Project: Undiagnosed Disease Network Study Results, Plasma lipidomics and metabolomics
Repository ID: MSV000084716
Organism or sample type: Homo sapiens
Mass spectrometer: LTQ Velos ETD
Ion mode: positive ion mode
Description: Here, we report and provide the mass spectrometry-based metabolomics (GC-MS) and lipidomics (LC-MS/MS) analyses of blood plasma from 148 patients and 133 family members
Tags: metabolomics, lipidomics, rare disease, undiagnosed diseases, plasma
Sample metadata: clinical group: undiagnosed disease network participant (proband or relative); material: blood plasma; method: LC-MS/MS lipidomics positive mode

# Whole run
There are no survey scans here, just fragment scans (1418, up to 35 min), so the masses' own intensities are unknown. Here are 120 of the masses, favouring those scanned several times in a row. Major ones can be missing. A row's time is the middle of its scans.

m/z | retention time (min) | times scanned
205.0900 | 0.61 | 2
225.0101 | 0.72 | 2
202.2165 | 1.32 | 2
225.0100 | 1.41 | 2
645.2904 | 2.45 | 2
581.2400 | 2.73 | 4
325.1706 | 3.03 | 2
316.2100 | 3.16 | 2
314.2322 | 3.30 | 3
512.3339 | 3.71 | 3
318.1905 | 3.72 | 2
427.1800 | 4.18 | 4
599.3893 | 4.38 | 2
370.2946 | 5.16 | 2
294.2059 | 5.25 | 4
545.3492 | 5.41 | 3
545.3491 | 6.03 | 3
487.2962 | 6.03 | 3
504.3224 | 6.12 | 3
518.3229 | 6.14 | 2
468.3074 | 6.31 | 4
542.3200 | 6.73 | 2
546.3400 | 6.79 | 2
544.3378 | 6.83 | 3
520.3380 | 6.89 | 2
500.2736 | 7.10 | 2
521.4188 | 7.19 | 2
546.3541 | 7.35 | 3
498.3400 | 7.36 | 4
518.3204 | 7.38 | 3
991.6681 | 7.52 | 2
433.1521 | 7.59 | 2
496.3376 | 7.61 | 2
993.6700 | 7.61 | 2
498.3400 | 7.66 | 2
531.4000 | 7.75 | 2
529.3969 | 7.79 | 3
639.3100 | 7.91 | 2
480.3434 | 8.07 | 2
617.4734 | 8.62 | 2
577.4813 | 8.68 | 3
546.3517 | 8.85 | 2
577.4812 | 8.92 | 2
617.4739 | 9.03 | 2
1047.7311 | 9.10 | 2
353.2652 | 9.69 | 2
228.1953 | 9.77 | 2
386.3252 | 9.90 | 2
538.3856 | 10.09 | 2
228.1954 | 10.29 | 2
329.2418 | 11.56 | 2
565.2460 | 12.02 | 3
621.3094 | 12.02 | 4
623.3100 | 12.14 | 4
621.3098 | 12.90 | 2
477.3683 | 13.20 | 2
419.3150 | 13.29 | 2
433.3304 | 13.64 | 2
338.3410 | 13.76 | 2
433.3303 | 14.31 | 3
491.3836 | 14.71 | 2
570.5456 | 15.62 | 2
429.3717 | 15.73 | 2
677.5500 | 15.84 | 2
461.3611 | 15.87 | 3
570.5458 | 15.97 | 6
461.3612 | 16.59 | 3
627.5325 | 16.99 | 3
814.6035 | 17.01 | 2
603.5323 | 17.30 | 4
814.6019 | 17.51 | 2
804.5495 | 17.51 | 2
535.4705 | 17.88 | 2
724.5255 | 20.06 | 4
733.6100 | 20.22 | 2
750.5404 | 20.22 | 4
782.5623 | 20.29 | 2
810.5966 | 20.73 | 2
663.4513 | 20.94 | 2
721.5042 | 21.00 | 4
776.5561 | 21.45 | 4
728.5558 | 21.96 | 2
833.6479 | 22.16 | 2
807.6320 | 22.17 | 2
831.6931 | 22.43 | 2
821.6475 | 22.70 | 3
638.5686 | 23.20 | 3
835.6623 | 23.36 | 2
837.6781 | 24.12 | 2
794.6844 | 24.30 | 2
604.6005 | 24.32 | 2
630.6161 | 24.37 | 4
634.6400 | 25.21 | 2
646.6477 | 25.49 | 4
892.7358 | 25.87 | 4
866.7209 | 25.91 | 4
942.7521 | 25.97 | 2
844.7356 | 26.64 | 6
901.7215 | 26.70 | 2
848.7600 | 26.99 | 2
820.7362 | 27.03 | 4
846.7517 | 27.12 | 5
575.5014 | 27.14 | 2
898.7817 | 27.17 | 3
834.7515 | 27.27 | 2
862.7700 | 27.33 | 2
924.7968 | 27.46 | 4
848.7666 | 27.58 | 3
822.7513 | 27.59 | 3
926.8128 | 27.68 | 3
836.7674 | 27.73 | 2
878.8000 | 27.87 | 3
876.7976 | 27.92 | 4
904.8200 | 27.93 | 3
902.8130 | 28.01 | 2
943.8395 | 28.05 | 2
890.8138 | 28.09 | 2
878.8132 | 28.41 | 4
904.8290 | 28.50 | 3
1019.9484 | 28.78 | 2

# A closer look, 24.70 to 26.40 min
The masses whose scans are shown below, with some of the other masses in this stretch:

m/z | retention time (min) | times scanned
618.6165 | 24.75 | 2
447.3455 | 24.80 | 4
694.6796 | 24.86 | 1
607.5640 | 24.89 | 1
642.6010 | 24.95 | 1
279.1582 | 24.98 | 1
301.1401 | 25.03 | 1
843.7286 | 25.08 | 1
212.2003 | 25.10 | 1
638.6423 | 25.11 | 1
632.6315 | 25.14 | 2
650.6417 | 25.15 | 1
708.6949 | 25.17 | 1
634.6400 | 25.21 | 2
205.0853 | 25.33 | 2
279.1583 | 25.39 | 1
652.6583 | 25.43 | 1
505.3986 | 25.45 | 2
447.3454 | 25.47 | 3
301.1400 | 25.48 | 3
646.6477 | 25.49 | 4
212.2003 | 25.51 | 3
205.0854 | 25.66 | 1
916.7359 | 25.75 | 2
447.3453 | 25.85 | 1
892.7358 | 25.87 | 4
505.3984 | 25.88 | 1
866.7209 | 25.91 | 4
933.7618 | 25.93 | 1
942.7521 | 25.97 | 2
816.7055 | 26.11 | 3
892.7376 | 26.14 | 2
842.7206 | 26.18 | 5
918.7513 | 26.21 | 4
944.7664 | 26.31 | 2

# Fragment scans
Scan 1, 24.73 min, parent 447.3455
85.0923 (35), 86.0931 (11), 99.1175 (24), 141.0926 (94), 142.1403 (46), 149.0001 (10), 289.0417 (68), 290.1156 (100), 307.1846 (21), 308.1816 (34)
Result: Tentative composition C28H47O4+. This scan alone may not settle the call. Much of the strong signal is not assigned to this ion.

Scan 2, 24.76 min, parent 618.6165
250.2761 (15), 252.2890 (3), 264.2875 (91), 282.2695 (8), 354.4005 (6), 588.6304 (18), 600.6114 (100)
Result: Tentative composition C41H80NO2+. This scan alone may not settle the call. Much of the strong signal is not assigned to this ion.

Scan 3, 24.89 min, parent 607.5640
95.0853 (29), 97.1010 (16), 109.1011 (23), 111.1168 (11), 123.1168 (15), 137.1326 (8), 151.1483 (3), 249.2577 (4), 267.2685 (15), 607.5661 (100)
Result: Composition C39H75O4+; not identified further. Estimated probability 1.00. Likely class: Glycerolipids.
Fragment ions: 95.0853: C7H11+; 97.1010: C7H13+; 109.1011: C8H13+; 111.1168: C8H15+; 123.1168: C9H15+; 137.1326: C10H17+; 151.1483: C11H19+; 249.2577: C18H33+; 267.2685: C18H35O+; 607.5661: C39H75O4+ precursor

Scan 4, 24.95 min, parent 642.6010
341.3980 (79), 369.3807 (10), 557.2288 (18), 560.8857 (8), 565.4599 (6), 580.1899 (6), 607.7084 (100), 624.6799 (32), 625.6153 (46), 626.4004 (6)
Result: Tentative composition C39H80NO5+. Much of the strong signal is not assigned to this ion.

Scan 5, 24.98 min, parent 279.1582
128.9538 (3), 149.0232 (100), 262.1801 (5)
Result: Likely formula C16H22O4 ([M+H]+, ion C16H23O4+). Estimated probability 0.98. Likely class: Benzene and substituted derivatives.
Fragment ions: 149.0232: C8H5O3+ (C8H18O lost)

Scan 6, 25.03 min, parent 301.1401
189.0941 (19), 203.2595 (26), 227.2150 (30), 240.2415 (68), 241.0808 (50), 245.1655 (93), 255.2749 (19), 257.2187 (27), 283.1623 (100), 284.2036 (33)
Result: Tentative composition C16H22NaO4+. This scan alone may not settle the call. Much of the strong signal is not assigned to this ion.

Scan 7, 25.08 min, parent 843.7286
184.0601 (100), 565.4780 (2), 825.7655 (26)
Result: Tentative composition C49H100N2O6P+. This scan alone may not settle the call.

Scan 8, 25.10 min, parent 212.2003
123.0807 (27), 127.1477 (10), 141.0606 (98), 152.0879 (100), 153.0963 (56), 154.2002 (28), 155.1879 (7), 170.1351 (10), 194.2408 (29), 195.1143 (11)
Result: Tentative composition C13H26NO+. Much of the strong signal is not assigned to this ion.

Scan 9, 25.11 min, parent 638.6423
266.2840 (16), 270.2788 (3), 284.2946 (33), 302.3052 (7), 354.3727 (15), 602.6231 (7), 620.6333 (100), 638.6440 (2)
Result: Probably Cer 41:0;O2, C41H83NO3, as [M+H]+. Estimated probability 0.82.
Fragment ions: 266.2840: C18H36N+; 284.2946: C18H38NO+; 302.3052: C18H40NO2+; 354.3727: C23H48NO+; 602.6231: C41H80NO+ (2 H2O lost); 620.6333: C41H82NO2+ (H2O lost); 638.6440: C41H84NO3+ precursor

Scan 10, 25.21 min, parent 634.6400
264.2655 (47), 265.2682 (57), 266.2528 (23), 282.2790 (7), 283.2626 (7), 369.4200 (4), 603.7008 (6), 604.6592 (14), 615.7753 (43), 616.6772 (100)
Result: Tentative composition C42H82NO2+. The selected precursor is its M+2 isotope peak.

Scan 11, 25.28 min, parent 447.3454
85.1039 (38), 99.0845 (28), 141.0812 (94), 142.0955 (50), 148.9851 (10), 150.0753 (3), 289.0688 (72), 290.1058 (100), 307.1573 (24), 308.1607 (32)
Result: Tentative composition C28H47O4+. This scan alone may not settle the call. Much of the strong signal is not assigned to this ion.

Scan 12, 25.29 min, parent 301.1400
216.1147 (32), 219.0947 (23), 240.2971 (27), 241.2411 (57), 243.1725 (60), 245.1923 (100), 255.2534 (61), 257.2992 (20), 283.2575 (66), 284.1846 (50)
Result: Tentative composition C16H22NaO4+. This scan alone may not settle the call. Much of the strong signal is not assigned to this ion.

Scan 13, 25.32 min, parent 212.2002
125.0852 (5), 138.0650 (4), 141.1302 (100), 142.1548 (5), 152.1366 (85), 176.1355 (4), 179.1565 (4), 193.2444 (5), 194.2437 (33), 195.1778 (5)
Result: Tentative composition C13H26NO+. Much of the strong signal is not assigned to this ion.

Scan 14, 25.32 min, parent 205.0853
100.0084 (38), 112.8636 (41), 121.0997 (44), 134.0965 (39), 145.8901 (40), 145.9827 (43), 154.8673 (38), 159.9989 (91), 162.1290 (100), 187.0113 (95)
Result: Composition C12H13O3+; not identified further. This scan alone may not settle the call.

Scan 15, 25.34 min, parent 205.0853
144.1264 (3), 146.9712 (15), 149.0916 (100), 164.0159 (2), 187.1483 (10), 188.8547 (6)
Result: Tentative composition C12H13O3+. Much of the strong signal is not assigned to this ion.

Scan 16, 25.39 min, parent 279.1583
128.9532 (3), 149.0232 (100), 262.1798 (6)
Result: Likely formula C16H22O4 ([M+H]+, ion C16H23O4+). Estimated probability 0.98. Likely class: Benzene and substituted derivatives.
Fragment ions: 149.0232: C8H5O3+ (C8H18O lost)

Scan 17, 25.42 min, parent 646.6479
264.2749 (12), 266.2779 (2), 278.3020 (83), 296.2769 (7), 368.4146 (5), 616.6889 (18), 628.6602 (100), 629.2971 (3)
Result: Composition C43H84NO2+; not identified further. This scan alone may not settle the call. Much of the strong signal is not assigned to this ion.

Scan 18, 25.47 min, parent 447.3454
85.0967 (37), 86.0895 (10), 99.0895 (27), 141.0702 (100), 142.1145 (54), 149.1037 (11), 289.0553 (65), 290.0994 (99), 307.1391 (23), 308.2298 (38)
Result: Tentative composition C28H47O4+. Much of the strong signal is not assigned to this ion.

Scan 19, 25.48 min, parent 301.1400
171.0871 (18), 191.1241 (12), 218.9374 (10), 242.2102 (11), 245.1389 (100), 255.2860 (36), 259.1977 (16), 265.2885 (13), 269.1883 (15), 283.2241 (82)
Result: Tentative composition C16H22NaO4+. This scan alone may not settle the call.

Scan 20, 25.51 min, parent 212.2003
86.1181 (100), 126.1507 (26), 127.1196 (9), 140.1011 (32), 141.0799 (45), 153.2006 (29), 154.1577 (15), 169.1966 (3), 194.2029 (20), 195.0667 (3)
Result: Tentative composition C13H26NO+. Much of the strong signal is not assigned to this ion.

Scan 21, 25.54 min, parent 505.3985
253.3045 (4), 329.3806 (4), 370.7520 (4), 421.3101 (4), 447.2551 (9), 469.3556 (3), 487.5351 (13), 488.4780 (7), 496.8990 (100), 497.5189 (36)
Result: Tentative composition C30H53N2O4+. This scan alone may not settle the call. Much of the strong signal is not assigned to this ion.

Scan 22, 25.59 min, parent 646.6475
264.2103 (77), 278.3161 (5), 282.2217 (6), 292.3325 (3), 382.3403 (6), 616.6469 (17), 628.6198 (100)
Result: Composition C43H84NO2+; not identified further. This scan alone may not settle the call.

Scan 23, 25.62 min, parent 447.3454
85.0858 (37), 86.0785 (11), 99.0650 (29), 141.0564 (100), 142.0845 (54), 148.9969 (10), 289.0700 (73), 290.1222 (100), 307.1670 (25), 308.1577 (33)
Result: Tentative composition C28H47O4+. This scan alone may not settle the call. Much of the strong signal is not assigned to this ion.

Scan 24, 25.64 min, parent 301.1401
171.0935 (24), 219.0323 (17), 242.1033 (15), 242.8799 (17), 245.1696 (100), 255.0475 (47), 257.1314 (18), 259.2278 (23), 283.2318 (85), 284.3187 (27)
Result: Tentative composition C16H22NaO4+. This scan alone may not settle the call.

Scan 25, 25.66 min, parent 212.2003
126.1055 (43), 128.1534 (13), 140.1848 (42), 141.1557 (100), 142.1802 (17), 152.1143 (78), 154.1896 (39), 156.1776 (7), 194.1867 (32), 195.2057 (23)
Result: Tentative composition C13H26NO+. Much of the strong signal is not assigned to this ion.

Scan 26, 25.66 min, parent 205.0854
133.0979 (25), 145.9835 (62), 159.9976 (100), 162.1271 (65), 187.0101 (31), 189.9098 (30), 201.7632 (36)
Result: Tentative composition C12H13O3+. This scan alone may not settle the call.

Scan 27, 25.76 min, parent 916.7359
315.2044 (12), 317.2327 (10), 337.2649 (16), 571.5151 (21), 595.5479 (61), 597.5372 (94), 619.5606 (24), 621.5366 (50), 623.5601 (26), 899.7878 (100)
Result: Tentative composition C59H98NO6+. Estimated probability 0.80.
Fragment ions: 317.2327: C17H33O5+; 597.5372: C44H69+; 621.5366: C46H69+; 623.5601: C39H75O5+

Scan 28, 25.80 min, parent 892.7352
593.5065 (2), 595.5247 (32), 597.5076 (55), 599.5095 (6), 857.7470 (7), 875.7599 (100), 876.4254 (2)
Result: Tentative composition C57H98NO6+. This scan alone may not settle the call. Much of the strong signal is not assigned to this ion.

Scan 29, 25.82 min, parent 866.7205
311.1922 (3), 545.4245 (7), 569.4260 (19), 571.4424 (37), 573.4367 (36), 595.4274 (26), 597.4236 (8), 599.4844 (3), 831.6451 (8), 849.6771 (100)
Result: Tentative composition C55H96NO6+. This scan alone may not settle the call.

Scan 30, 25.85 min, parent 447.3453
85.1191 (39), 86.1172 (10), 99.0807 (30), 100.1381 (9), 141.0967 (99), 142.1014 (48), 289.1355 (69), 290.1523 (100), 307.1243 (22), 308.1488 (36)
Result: Tentative composition C28H47O4+. Much of the strong signal is not assigned to this ion.

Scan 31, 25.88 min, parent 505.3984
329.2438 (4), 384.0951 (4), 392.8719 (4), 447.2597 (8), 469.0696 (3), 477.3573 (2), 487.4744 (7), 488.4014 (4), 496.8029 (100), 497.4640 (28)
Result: Tentative composition C30H53N2O4+. This scan alone may not settle the call. Much of the strong signal is not assigned to this ion.

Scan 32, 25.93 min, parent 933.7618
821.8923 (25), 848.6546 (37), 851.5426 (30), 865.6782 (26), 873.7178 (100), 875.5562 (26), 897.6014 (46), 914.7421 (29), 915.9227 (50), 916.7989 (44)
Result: Tentative composition C59H101N2O6+. This ion alone may not settle the call.

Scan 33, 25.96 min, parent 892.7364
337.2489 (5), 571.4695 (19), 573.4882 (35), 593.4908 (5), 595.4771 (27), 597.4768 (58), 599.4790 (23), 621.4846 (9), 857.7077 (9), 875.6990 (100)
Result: Composition C57H98NO6+; not identified further.

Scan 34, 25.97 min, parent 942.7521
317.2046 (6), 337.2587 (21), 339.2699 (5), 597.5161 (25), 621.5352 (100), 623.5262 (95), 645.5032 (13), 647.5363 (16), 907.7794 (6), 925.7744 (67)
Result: Composition C61H100NO6+; not identified further. This scan alone may not settle the call. Estimated probability 0.92.
Fragment ions: 337.2587: C17H37O6+; 621.5352: C38H71NO5+•; 623.5262: C38H71O6+

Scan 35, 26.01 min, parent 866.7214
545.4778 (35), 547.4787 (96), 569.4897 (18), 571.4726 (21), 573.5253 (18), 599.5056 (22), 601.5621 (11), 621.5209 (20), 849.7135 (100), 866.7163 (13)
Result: Composition C55H96NO6+; not identified further. Estimated probability 0.92.
Fragment ions: 545.4778: C32H65O6+; 571.4726: C37H63O4+; 573.5253: C38H69O3+; 599.5056: C39H67O4+; 866.7163: C55H96NO6+ precursor

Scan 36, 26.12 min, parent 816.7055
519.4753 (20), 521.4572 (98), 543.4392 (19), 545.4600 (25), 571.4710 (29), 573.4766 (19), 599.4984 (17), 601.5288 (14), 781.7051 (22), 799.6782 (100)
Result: Lipid: TG 48:4 (C51H90O6, [M+NH4]+). Only the total of carbons and double bonds is known.
Fragment ions: 519.4753: C34H63O3+; 521.4572: C33H61O4+; 543.4392: C35H59O4+; 571.4710: C37H63O4+; 573.4766: C36H63NO4+•; 799.6782: C51H91O6+ (NH3 lost)

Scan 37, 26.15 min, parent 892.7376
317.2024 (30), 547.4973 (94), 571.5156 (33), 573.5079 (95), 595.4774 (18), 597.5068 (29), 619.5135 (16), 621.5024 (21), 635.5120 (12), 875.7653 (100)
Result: Tentative composition C57H98NO6+. Estimated probability 0.76.
Fragment ions: 547.4973: C35H65NO3+•; 573.5079: C34H69O6+; 597.5068: C36H69O6+; 635.5120: C38H69NO6+•

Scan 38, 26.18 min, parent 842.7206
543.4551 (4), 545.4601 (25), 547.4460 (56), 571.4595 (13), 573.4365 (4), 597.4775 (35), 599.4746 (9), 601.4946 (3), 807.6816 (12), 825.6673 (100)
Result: Composition C53H96NO6+; not identified further. Much of the strong signal is not assigned to this ion.

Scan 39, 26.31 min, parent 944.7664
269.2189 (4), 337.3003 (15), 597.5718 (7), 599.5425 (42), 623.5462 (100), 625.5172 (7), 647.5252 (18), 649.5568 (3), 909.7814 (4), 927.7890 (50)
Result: Composition C61H102NO6+; not identified further. This scan alone may not settle the call. Estimated probability 0.90.
Fragment ions: 599.5425: C43H69N+•; 625.5172: C41H69O4+; 647.5252: C40H71O6+

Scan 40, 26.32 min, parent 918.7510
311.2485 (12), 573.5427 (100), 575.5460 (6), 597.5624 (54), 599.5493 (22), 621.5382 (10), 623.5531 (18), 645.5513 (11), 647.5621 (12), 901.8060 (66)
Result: Tentative composition C59H100NO6+. Estimated probability 0.89.
Fragment ions: 573.5427: C35H73O5+; 597.5624: C41H73O2+; 623.5531: C46H71+; 647.5621: C41H75O5+

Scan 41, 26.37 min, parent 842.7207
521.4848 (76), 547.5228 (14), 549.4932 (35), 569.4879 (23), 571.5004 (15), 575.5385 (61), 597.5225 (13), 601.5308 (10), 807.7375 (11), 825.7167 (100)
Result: Composition C53H96NO6+; not identified further. Estimated probability 0.98. Likely class: Glycerolipids. This scan alone may not settle the call.
Fragment ions: 547.5228: C40H67+; 575.5385: C38H71O3+; 597.5225: C40H69O3+; 825.7167: C53H95NO5+•

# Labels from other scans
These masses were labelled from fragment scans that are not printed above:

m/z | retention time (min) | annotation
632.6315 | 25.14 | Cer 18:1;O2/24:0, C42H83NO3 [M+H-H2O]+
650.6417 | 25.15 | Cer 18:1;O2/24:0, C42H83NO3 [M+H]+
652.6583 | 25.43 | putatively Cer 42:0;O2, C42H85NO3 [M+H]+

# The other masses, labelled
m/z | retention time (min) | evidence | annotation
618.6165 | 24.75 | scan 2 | tentatively C41H80NO2+ (the spectrum may be mixed)
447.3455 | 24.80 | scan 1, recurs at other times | tentatively C28H47O4+ (the spectrum may be mixed) (perhaps background, or a peak's tail)
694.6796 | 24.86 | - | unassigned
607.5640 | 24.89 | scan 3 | C39H75O4+
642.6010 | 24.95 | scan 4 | tentatively C39H80NO5+ (the spectrum may be mixed)
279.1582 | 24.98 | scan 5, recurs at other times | probably C16H22O4 [M+H]+ (perhaps background, or a peak's tail)
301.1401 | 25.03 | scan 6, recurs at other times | tentatively C16H22NaO4+ (the spectrum may be mixed) (perhaps background, or a peak's tail)
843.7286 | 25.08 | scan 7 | tentatively C49H100N2O6P+
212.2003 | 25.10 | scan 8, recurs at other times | tentatively C13H26NO+ (the spectrum may be mixed) (perhaps background, or a peak's tail)
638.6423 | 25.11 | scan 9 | likely Cer 41:0;O2, C41H83NO3 [M+H]+
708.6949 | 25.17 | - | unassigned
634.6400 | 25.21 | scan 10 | perhaps an isotope peak of C42H82NO2+
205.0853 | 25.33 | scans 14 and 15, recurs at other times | probably C12H13O3+ (perhaps background, or a peak's tail)
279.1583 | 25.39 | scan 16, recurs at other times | probably C16H22O4 [M+H]+ (perhaps background, or a peak's tail)
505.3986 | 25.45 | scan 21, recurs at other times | tentatively C30H53N2O4+ (the spectrum may be mixed) (perhaps background, or a peak's tail)
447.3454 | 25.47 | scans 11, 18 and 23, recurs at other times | tentatively C28H47O4+ (the spectrum may be mixed) (perhaps background, or a peak's tail)
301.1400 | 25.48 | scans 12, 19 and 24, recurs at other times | tentatively C16H22NaO4+ (the spectrum may be mixed) (perhaps background, or a peak's tail)
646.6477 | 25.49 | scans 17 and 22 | probably C43H84NO2+ (the spectrum may be mixed)
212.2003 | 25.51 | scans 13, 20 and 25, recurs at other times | tentatively C13H26NO+ (the spectrum may be mixed) (perhaps background, or a peak's tail)
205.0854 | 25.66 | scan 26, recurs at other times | tentatively C12H13O3+ (perhaps background, or a peak's tail)
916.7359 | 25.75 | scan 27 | tentatively C59H98NO6+
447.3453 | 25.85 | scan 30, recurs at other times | tentatively C28H47O4+ (the spectrum may be mixed) (perhaps background, or a peak's tail)
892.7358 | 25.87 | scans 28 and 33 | tentatively C57H98NO6+ (the spectrum may be mixed)
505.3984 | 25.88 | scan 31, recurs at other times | tentatively C30H53N2O4+ (the spectrum may be mixed) (perhaps background, or a peak's tail)
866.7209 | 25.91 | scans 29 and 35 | tentatively C55H96NO6+
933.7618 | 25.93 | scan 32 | tentatively C59H101N2O6+
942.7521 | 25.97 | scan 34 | probably C61H100NO6+
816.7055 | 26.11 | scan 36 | TG 48:4, C51H90O6 [M+NH4]+
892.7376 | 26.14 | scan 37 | tentatively C57H98NO6+
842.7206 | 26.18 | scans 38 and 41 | probably C53H96NO6+ (the spectrum may be mixed)
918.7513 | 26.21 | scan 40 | tentatively C59H100NO6+
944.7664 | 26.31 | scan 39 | probably C61H102NO6+